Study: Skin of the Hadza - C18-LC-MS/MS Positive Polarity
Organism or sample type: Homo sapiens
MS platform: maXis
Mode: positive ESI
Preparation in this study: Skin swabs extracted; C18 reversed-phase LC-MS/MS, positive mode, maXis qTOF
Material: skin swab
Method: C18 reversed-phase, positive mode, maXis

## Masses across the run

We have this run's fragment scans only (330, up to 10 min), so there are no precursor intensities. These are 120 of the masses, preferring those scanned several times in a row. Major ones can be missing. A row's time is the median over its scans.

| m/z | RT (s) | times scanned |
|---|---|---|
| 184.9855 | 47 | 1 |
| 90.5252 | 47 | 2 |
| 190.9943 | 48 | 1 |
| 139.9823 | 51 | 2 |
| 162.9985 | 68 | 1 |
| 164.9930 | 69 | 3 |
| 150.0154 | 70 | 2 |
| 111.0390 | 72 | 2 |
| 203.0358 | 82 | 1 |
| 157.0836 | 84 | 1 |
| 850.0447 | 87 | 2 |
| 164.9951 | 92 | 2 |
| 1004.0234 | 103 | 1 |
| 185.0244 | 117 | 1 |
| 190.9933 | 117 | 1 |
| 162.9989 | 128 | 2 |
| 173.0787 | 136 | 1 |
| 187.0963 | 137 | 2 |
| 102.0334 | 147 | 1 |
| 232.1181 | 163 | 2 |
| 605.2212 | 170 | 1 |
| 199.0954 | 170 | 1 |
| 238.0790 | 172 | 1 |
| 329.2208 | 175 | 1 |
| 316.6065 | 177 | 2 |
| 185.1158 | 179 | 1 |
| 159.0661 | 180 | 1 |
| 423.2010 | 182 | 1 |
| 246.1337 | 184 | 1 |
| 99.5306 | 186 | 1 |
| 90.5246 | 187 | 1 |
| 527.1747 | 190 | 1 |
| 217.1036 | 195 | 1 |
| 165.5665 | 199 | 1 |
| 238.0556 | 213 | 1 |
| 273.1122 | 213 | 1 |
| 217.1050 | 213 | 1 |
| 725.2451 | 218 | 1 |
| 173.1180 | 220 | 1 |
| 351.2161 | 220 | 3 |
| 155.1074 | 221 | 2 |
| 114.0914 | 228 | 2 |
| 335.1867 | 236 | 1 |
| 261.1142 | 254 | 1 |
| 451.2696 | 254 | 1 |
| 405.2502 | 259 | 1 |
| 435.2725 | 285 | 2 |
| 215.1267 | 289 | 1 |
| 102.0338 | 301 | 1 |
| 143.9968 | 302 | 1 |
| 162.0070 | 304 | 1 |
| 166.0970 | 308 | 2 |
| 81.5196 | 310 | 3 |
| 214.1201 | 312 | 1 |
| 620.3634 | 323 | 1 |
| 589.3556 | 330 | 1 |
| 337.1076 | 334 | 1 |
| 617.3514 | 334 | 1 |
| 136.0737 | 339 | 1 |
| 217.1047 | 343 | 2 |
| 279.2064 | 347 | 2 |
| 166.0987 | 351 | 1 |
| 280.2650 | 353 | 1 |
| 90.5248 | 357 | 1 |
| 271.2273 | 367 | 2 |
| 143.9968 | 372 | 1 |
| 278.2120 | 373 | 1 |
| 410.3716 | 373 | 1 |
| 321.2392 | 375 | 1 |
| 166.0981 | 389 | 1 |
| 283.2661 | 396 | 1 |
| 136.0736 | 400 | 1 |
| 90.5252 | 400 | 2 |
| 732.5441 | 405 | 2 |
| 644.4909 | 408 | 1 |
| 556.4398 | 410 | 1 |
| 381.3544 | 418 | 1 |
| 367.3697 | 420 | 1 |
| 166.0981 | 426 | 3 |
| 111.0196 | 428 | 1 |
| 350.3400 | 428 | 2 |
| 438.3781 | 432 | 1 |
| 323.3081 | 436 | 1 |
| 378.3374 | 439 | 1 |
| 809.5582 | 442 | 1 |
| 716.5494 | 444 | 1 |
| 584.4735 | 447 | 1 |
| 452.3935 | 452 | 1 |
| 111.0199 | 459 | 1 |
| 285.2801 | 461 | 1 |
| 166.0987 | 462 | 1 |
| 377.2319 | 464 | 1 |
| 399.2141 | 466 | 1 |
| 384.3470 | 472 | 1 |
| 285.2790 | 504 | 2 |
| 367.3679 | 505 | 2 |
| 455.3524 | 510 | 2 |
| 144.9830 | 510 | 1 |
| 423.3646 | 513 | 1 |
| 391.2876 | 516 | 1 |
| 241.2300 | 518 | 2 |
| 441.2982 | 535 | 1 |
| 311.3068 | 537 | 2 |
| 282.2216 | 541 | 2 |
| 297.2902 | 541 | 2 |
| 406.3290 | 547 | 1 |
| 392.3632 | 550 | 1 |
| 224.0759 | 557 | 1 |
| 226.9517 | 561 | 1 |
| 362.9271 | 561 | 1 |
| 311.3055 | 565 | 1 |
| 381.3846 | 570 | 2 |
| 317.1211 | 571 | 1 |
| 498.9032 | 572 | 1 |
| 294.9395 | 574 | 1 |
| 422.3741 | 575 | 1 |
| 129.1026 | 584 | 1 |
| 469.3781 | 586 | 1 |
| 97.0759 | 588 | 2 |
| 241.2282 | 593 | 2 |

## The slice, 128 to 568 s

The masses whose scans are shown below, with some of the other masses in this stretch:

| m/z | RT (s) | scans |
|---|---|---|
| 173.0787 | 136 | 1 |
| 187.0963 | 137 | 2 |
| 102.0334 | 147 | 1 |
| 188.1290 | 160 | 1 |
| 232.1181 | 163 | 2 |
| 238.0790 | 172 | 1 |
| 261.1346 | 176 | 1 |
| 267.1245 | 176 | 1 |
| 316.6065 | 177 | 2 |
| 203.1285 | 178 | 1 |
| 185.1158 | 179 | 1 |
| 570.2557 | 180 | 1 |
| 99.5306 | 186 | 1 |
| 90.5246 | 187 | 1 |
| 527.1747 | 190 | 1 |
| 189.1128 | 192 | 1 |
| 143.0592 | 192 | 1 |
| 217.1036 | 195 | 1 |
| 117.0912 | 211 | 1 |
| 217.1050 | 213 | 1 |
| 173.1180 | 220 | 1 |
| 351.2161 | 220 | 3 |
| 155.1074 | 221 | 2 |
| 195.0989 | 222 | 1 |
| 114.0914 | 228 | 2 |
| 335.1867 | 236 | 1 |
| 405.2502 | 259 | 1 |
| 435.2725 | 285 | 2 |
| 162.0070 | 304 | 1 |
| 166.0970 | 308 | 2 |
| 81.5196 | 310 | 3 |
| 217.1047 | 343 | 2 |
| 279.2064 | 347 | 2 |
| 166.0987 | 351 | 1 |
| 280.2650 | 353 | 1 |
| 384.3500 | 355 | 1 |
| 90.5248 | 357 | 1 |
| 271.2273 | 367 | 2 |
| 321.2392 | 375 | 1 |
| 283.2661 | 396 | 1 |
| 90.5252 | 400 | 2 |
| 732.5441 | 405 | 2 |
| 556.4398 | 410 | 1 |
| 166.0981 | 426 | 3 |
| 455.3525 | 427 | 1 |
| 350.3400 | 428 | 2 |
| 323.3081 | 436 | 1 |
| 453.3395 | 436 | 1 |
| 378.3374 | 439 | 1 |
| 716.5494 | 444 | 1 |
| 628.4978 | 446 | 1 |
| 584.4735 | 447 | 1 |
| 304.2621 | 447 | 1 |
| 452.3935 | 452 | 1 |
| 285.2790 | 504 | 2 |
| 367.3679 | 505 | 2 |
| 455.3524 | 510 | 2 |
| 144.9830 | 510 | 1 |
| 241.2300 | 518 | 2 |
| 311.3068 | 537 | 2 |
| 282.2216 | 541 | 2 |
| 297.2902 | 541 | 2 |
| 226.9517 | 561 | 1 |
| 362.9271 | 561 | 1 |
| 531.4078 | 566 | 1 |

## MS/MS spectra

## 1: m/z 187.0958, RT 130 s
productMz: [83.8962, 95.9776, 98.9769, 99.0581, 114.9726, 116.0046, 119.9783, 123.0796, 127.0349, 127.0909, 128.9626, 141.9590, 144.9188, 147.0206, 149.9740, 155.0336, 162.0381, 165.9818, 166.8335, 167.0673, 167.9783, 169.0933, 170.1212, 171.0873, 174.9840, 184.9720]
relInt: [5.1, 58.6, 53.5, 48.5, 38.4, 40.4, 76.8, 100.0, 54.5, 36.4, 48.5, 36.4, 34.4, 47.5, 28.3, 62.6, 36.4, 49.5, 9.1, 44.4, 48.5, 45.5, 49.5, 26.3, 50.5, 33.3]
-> Best ion formula, uncertain: C9H15O4+. The call may need more than this one scan. Much of the strong signal is not assigned to this ion.

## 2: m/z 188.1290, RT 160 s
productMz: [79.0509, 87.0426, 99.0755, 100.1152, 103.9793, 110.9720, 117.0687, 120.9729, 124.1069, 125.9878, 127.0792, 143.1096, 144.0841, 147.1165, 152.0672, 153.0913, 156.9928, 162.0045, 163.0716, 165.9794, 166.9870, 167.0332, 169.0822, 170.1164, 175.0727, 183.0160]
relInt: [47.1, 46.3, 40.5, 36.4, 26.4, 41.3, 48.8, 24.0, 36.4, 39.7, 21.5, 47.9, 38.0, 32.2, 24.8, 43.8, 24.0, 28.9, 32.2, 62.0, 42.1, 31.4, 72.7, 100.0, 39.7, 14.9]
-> Composition C9H18NO3+; not identified further. Much of the strong signal is not assigned to this ion.

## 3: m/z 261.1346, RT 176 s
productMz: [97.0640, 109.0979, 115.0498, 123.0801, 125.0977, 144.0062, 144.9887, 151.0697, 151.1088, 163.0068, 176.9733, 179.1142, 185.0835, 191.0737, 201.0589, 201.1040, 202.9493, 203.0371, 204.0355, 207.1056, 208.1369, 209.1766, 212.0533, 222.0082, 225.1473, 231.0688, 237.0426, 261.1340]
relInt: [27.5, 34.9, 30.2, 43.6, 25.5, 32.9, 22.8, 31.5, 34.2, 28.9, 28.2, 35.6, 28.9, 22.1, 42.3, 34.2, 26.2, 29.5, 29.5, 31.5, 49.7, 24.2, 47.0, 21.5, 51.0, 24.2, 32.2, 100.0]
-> Small ions: 125.0977 C8H13O+, 115.0498 C4H7N2O2+.

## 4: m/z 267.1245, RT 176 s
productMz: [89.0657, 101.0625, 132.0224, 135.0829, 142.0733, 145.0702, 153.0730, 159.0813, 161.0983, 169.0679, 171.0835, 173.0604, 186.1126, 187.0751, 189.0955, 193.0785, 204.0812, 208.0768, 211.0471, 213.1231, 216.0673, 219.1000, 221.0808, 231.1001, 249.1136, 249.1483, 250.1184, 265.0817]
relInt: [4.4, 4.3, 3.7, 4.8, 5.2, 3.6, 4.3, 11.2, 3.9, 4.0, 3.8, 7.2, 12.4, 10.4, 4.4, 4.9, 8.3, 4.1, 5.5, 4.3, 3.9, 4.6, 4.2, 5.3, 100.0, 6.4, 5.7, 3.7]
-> Best ion formula, uncertain: C14H19O5+.
Annotated peaks:
  159.0813 = C11H11O+
  173.0604 = C11H9O2+
  187.0751 = C12H11O2+
  221.0808 = C12H13O4+
  249.1136 = C14H17O4+

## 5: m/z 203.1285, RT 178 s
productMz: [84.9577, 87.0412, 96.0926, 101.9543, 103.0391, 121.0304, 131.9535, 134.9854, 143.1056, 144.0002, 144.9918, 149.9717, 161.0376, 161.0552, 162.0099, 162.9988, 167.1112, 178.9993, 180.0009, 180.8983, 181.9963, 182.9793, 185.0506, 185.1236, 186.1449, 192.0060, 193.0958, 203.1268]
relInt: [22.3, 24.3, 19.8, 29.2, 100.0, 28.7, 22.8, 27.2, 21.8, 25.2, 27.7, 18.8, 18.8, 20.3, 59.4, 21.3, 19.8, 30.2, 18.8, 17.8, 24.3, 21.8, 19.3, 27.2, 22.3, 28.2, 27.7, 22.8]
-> Best ion formula, uncertain: C10H19O4+. Much of the strong signal is not assigned to this ion.

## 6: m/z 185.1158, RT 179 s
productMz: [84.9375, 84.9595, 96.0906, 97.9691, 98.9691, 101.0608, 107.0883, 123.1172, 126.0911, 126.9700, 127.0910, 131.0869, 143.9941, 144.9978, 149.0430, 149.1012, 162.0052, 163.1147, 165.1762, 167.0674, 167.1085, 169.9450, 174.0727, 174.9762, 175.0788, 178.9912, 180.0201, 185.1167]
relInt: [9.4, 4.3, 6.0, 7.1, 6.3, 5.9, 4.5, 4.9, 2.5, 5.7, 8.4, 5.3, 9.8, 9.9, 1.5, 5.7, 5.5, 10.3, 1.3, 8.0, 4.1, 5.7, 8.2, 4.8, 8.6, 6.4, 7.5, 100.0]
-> Best ion formula, uncertain: C8H18NaO3+. This ion alone may not settle the call.

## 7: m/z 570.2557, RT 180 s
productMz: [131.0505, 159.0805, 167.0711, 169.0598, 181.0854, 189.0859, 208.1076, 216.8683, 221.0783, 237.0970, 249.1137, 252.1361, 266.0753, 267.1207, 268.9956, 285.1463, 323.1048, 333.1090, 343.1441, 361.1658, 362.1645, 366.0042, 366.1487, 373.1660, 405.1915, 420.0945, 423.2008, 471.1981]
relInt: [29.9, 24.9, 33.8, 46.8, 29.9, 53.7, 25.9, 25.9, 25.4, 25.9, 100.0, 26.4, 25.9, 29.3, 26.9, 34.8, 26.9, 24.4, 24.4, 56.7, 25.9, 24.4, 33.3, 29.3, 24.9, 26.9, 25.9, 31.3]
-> Best ion formula, uncertain: C27H40NO12+.
Annotated peaks:
  131.0505 = C9H7O+
  159.0805 = C11H11O+
  167.0711 = C9H11O3+
  181.0854 = C10H13O3+
  237.0970 = C9H17O7+
  249.1137 = C14H17O4+
  361.1658 = C20H25O6+
  362.1645 = C12H28NO11+
  373.1660 = C21H25O6+
  405.1915 = C22H29O7+
  423.2008 = C22H31O8+

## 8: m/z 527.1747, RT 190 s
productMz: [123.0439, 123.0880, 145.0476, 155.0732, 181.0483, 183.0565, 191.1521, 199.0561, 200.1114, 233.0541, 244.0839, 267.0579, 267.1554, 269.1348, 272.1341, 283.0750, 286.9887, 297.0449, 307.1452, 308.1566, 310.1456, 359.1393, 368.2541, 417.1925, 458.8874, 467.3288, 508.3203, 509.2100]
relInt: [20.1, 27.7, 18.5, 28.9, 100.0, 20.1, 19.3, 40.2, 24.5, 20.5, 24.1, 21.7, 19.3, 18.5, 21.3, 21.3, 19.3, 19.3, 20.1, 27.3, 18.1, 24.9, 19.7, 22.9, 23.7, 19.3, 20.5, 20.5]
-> Best ion formula, uncertain: C24H31O13+. A better scan would help confirm this. Much of the strong signal is not assigned to this ion.

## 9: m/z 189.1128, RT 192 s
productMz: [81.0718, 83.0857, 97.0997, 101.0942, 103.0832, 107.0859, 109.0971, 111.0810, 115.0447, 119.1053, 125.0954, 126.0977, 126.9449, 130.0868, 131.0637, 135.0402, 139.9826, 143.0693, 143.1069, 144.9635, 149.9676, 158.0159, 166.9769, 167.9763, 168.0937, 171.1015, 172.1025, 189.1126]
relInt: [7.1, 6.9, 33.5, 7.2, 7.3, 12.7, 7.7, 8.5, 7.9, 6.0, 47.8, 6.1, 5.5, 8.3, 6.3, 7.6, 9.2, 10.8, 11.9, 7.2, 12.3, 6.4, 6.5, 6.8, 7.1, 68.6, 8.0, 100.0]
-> Composition C9H17O4+; not identified further.
Annotated peaks:
  83.0857 = C6H11+
  107.0859 = C8H11+
  111.0810 = C7H11O+
  125.0954 = C8H13O+
  143.0693 = C7H11O3+
  143.1069 = C8H15O2+
  171.1015 = C9H15O3+
  189.1126 = precursor

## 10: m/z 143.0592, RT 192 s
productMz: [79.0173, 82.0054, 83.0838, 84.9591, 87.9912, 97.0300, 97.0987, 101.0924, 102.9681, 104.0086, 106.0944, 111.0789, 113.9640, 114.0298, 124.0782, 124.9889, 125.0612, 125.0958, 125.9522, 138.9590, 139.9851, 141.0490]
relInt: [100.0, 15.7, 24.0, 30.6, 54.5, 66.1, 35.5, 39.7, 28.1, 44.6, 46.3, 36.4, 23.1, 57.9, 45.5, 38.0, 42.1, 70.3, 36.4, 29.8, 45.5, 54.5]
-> Small ions: 97.0300 C5H5O2+.

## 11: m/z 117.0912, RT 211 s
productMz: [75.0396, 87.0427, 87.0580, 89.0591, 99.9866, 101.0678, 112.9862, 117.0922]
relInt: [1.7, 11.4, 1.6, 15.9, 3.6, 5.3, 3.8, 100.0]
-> Ion C6H13O2+, likely [M+H]+ of C6H12O2; structure open.

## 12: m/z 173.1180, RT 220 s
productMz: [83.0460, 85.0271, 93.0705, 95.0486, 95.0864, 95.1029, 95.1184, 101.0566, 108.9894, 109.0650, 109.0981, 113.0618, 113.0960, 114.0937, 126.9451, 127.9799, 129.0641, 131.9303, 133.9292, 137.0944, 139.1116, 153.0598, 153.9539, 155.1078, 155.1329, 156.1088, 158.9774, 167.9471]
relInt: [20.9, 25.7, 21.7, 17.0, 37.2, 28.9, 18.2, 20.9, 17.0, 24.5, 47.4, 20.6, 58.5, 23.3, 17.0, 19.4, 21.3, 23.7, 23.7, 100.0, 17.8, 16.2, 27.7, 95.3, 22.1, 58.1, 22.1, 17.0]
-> Ion C9H17O3+, likely [M+H]+ of C9H16O3; structure open.

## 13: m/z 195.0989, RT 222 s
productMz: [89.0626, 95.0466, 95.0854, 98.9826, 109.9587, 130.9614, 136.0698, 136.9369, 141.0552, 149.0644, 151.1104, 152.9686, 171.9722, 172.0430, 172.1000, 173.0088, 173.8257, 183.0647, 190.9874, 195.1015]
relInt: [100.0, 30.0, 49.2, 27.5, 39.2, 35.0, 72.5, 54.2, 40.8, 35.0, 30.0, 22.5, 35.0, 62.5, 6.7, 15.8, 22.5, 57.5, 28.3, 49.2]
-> Appears at about the same time as scan 12, and together they fit one molecule, C9H16O3, as [M+H]+ there and [M+Na]+ here. That would make the ion C9H16NaO3+.

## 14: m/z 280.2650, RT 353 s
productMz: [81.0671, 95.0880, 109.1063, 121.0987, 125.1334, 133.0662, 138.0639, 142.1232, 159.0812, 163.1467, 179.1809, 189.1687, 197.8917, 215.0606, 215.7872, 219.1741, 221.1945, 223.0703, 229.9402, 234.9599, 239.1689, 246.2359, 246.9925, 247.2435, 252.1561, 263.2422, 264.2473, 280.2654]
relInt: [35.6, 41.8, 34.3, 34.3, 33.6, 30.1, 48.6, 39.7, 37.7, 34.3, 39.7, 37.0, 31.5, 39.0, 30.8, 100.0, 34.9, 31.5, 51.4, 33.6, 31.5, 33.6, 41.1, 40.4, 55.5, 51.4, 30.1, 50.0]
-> Best ion formula, uncertain: C18H34NO+. Much of the strong signal is not assigned to this ion.

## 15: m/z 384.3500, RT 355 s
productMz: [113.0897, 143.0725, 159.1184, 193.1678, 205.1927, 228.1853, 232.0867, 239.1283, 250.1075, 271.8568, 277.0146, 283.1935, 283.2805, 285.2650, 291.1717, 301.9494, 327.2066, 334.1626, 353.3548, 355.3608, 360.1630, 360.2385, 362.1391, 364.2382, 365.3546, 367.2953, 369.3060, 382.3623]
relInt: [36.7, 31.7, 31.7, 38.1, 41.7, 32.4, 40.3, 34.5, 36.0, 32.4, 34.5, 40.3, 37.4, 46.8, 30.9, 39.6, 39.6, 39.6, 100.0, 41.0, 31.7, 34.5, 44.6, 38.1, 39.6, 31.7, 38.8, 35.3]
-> Small ions: 159.1184 C12H15+.

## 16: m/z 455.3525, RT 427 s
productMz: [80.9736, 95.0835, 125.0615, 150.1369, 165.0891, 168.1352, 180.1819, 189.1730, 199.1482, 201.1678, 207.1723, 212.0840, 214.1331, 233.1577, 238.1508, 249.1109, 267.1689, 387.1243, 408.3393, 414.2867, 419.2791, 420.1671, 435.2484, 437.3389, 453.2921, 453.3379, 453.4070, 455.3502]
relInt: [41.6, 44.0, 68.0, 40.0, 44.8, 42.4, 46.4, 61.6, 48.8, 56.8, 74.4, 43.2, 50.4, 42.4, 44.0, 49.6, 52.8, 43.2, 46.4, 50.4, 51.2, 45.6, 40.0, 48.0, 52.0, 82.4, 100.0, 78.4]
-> Best ion formula, uncertain: C30H47O3+. Much of the strong signal is not assigned to this ion.

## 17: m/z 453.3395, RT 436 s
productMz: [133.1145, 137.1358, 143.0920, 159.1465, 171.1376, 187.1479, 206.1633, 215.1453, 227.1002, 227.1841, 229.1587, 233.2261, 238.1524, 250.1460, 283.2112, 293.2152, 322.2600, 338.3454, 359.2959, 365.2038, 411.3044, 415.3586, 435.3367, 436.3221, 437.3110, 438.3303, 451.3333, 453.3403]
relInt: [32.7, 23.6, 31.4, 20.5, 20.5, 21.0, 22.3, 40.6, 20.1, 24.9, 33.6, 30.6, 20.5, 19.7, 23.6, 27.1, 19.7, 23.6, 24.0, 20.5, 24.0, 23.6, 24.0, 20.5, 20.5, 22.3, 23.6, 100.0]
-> Best ion formula, uncertain: C30H45O3+. Much of the strong signal is not assigned to this ion.

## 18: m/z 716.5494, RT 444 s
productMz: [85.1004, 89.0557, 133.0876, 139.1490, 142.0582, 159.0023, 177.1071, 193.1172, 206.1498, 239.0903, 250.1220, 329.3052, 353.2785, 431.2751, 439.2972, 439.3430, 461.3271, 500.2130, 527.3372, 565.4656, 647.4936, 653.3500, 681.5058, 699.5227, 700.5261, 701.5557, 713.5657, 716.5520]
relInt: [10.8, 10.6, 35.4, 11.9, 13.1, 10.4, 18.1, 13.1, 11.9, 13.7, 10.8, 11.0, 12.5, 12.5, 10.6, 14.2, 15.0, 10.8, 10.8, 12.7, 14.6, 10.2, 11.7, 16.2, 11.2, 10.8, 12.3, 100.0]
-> Neutral losses: NH3 to 699.5227. Small ions: 139.1490 C10H19+, 85.1004 C6H13+.

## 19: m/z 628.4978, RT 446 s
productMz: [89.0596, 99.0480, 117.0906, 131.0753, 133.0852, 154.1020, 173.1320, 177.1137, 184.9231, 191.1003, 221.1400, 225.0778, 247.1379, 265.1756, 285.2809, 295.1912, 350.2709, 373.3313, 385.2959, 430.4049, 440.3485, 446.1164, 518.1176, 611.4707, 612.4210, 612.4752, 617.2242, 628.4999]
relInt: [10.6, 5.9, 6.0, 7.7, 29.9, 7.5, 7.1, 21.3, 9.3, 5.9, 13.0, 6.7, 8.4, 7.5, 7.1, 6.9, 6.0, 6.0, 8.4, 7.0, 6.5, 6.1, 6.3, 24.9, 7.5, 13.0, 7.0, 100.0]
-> Best ion formula, uncertain: C32H70NO10+. The call may need more than this one scan.

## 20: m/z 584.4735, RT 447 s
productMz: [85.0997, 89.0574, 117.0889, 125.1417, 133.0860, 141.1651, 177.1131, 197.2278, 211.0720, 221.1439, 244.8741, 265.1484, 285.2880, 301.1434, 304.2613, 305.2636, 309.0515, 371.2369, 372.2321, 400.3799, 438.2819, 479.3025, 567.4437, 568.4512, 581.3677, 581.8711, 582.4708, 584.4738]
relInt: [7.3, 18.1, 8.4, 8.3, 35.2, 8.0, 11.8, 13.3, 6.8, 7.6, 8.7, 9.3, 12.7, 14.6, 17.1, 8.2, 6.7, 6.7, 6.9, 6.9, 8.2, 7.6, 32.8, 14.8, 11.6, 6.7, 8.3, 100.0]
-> Tentatively CCCCCCCCCCCCCCOCCOCCOCCOCCOCCOCCOCCOCCO or a related isomer (C30H62O9, [M+NH4]+).

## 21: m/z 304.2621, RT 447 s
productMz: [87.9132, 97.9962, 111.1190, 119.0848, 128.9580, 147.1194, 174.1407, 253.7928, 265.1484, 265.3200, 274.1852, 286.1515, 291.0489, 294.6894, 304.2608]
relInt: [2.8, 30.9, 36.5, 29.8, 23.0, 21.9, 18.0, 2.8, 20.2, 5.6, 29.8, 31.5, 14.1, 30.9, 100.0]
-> Composition C18H35NNaO+; not identified further. This ion alone may not settle the call. Much of the strong signal is not assigned to this ion.

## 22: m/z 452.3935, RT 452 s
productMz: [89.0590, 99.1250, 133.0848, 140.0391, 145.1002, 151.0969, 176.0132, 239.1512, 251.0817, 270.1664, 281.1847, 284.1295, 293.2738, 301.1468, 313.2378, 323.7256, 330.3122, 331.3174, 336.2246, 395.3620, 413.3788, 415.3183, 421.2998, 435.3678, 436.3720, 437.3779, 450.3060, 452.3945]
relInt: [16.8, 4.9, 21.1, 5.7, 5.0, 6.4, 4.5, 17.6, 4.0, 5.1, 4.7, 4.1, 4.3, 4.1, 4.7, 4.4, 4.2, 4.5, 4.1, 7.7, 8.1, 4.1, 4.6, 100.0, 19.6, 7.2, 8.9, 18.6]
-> Neutral losses: NH3 to 435.3678. Small ions: 89.0590 C4H9O2+.

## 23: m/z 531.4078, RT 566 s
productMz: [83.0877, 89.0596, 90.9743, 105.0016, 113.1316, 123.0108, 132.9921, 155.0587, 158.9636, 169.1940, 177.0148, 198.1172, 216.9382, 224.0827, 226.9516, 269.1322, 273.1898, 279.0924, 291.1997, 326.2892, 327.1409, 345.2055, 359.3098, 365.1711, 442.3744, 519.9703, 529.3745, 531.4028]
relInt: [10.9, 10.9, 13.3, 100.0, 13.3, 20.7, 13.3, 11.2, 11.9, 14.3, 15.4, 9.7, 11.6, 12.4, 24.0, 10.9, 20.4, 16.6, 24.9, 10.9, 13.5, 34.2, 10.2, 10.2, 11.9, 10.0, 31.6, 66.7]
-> Small ions: 113.1316 C8H17+, 89.0596 C4H9O2+.

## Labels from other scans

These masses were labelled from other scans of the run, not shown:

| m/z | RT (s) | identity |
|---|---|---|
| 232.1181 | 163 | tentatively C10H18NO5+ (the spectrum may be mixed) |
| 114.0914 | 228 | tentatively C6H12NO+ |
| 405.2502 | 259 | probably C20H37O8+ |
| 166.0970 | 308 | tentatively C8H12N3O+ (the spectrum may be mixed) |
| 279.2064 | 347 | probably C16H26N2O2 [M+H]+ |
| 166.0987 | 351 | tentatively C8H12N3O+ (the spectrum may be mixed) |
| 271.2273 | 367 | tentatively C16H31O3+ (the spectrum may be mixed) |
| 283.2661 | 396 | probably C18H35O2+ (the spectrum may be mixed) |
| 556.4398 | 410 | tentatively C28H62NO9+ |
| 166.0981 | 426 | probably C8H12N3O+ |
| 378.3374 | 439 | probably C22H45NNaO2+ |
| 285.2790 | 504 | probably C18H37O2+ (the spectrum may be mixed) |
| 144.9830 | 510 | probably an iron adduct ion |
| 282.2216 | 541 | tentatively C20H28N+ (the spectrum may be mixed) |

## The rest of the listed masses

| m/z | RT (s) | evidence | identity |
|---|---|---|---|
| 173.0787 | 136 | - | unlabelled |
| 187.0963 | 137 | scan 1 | tentatively C9H15O4+ (the spectrum may be mixed) |
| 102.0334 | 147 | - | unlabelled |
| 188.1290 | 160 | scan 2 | probably C9H18NO3+ (the spectrum may be mixed) |
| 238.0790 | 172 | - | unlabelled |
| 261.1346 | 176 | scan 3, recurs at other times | unlabelled (perhaps background, or a peak's tail) |
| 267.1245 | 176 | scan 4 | tentatively C14H19O5+ |
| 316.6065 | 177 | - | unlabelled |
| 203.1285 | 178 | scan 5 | tentatively C10H19O4+ (the spectrum may be mixed) |
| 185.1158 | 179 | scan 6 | tentatively C8H18NaO3+ |
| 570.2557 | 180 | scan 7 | tentatively C27H40NO12+ |
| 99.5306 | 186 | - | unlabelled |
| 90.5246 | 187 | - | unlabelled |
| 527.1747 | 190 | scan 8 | tentatively C24H31O13+ (the spectrum may be mixed) |
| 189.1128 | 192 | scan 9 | C9H17O4+ |
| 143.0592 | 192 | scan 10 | unlabelled |
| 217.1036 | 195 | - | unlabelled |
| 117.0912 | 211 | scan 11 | probably C6H12O2 [M+H]+ |
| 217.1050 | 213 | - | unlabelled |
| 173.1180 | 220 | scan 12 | probably C9H16O3 [M+H]+ |
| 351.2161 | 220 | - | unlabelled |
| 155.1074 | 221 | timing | probably [M+H-H2O]+ of the molecule that gives 173.1180 (C9H16O3) |
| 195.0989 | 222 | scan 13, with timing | probably [M+Na]+ of the molecule that gives 173.1180 (C9H16O3) |
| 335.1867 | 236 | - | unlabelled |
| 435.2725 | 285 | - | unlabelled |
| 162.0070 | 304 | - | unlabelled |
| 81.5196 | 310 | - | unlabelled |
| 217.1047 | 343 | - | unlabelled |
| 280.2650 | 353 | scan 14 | tentatively C18H34NO+ (the spectrum may be mixed) |
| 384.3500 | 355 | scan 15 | unlabelled |
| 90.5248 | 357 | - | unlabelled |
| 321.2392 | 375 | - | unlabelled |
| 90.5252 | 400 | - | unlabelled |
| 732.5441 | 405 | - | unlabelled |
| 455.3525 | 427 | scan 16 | tentatively C30H47O3+ (the spectrum may be mixed) |
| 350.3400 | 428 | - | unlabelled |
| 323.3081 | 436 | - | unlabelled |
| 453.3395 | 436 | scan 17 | tentatively C30H45O3+ (the spectrum may be mixed) |
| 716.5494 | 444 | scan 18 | unlabelled |
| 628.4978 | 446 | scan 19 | tentatively C32H70NO10+ |
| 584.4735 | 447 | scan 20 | tentatively CCCCCCCCCCCCCCOCCOCCOCCOCCOCCOCCOCCOCCO or an isomer, C30H62O9 [M+NH4]+, usually a lab contaminant |
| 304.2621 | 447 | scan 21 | probably C18H35NNaO+ (the spectrum may be mixed) |
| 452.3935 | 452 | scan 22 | unlabelled |
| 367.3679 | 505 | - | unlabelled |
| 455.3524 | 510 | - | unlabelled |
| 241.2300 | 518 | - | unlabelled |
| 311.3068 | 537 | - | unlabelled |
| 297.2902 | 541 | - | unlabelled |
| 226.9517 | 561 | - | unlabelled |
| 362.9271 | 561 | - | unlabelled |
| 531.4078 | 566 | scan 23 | unlabelled |

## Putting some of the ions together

- At 220 s, 3 masses probably come from one molecule, C9H16O3: 173.1180 [M+H]+, 195.0989 [M+Na]+ and 155.1074 [M+H-H2O]+.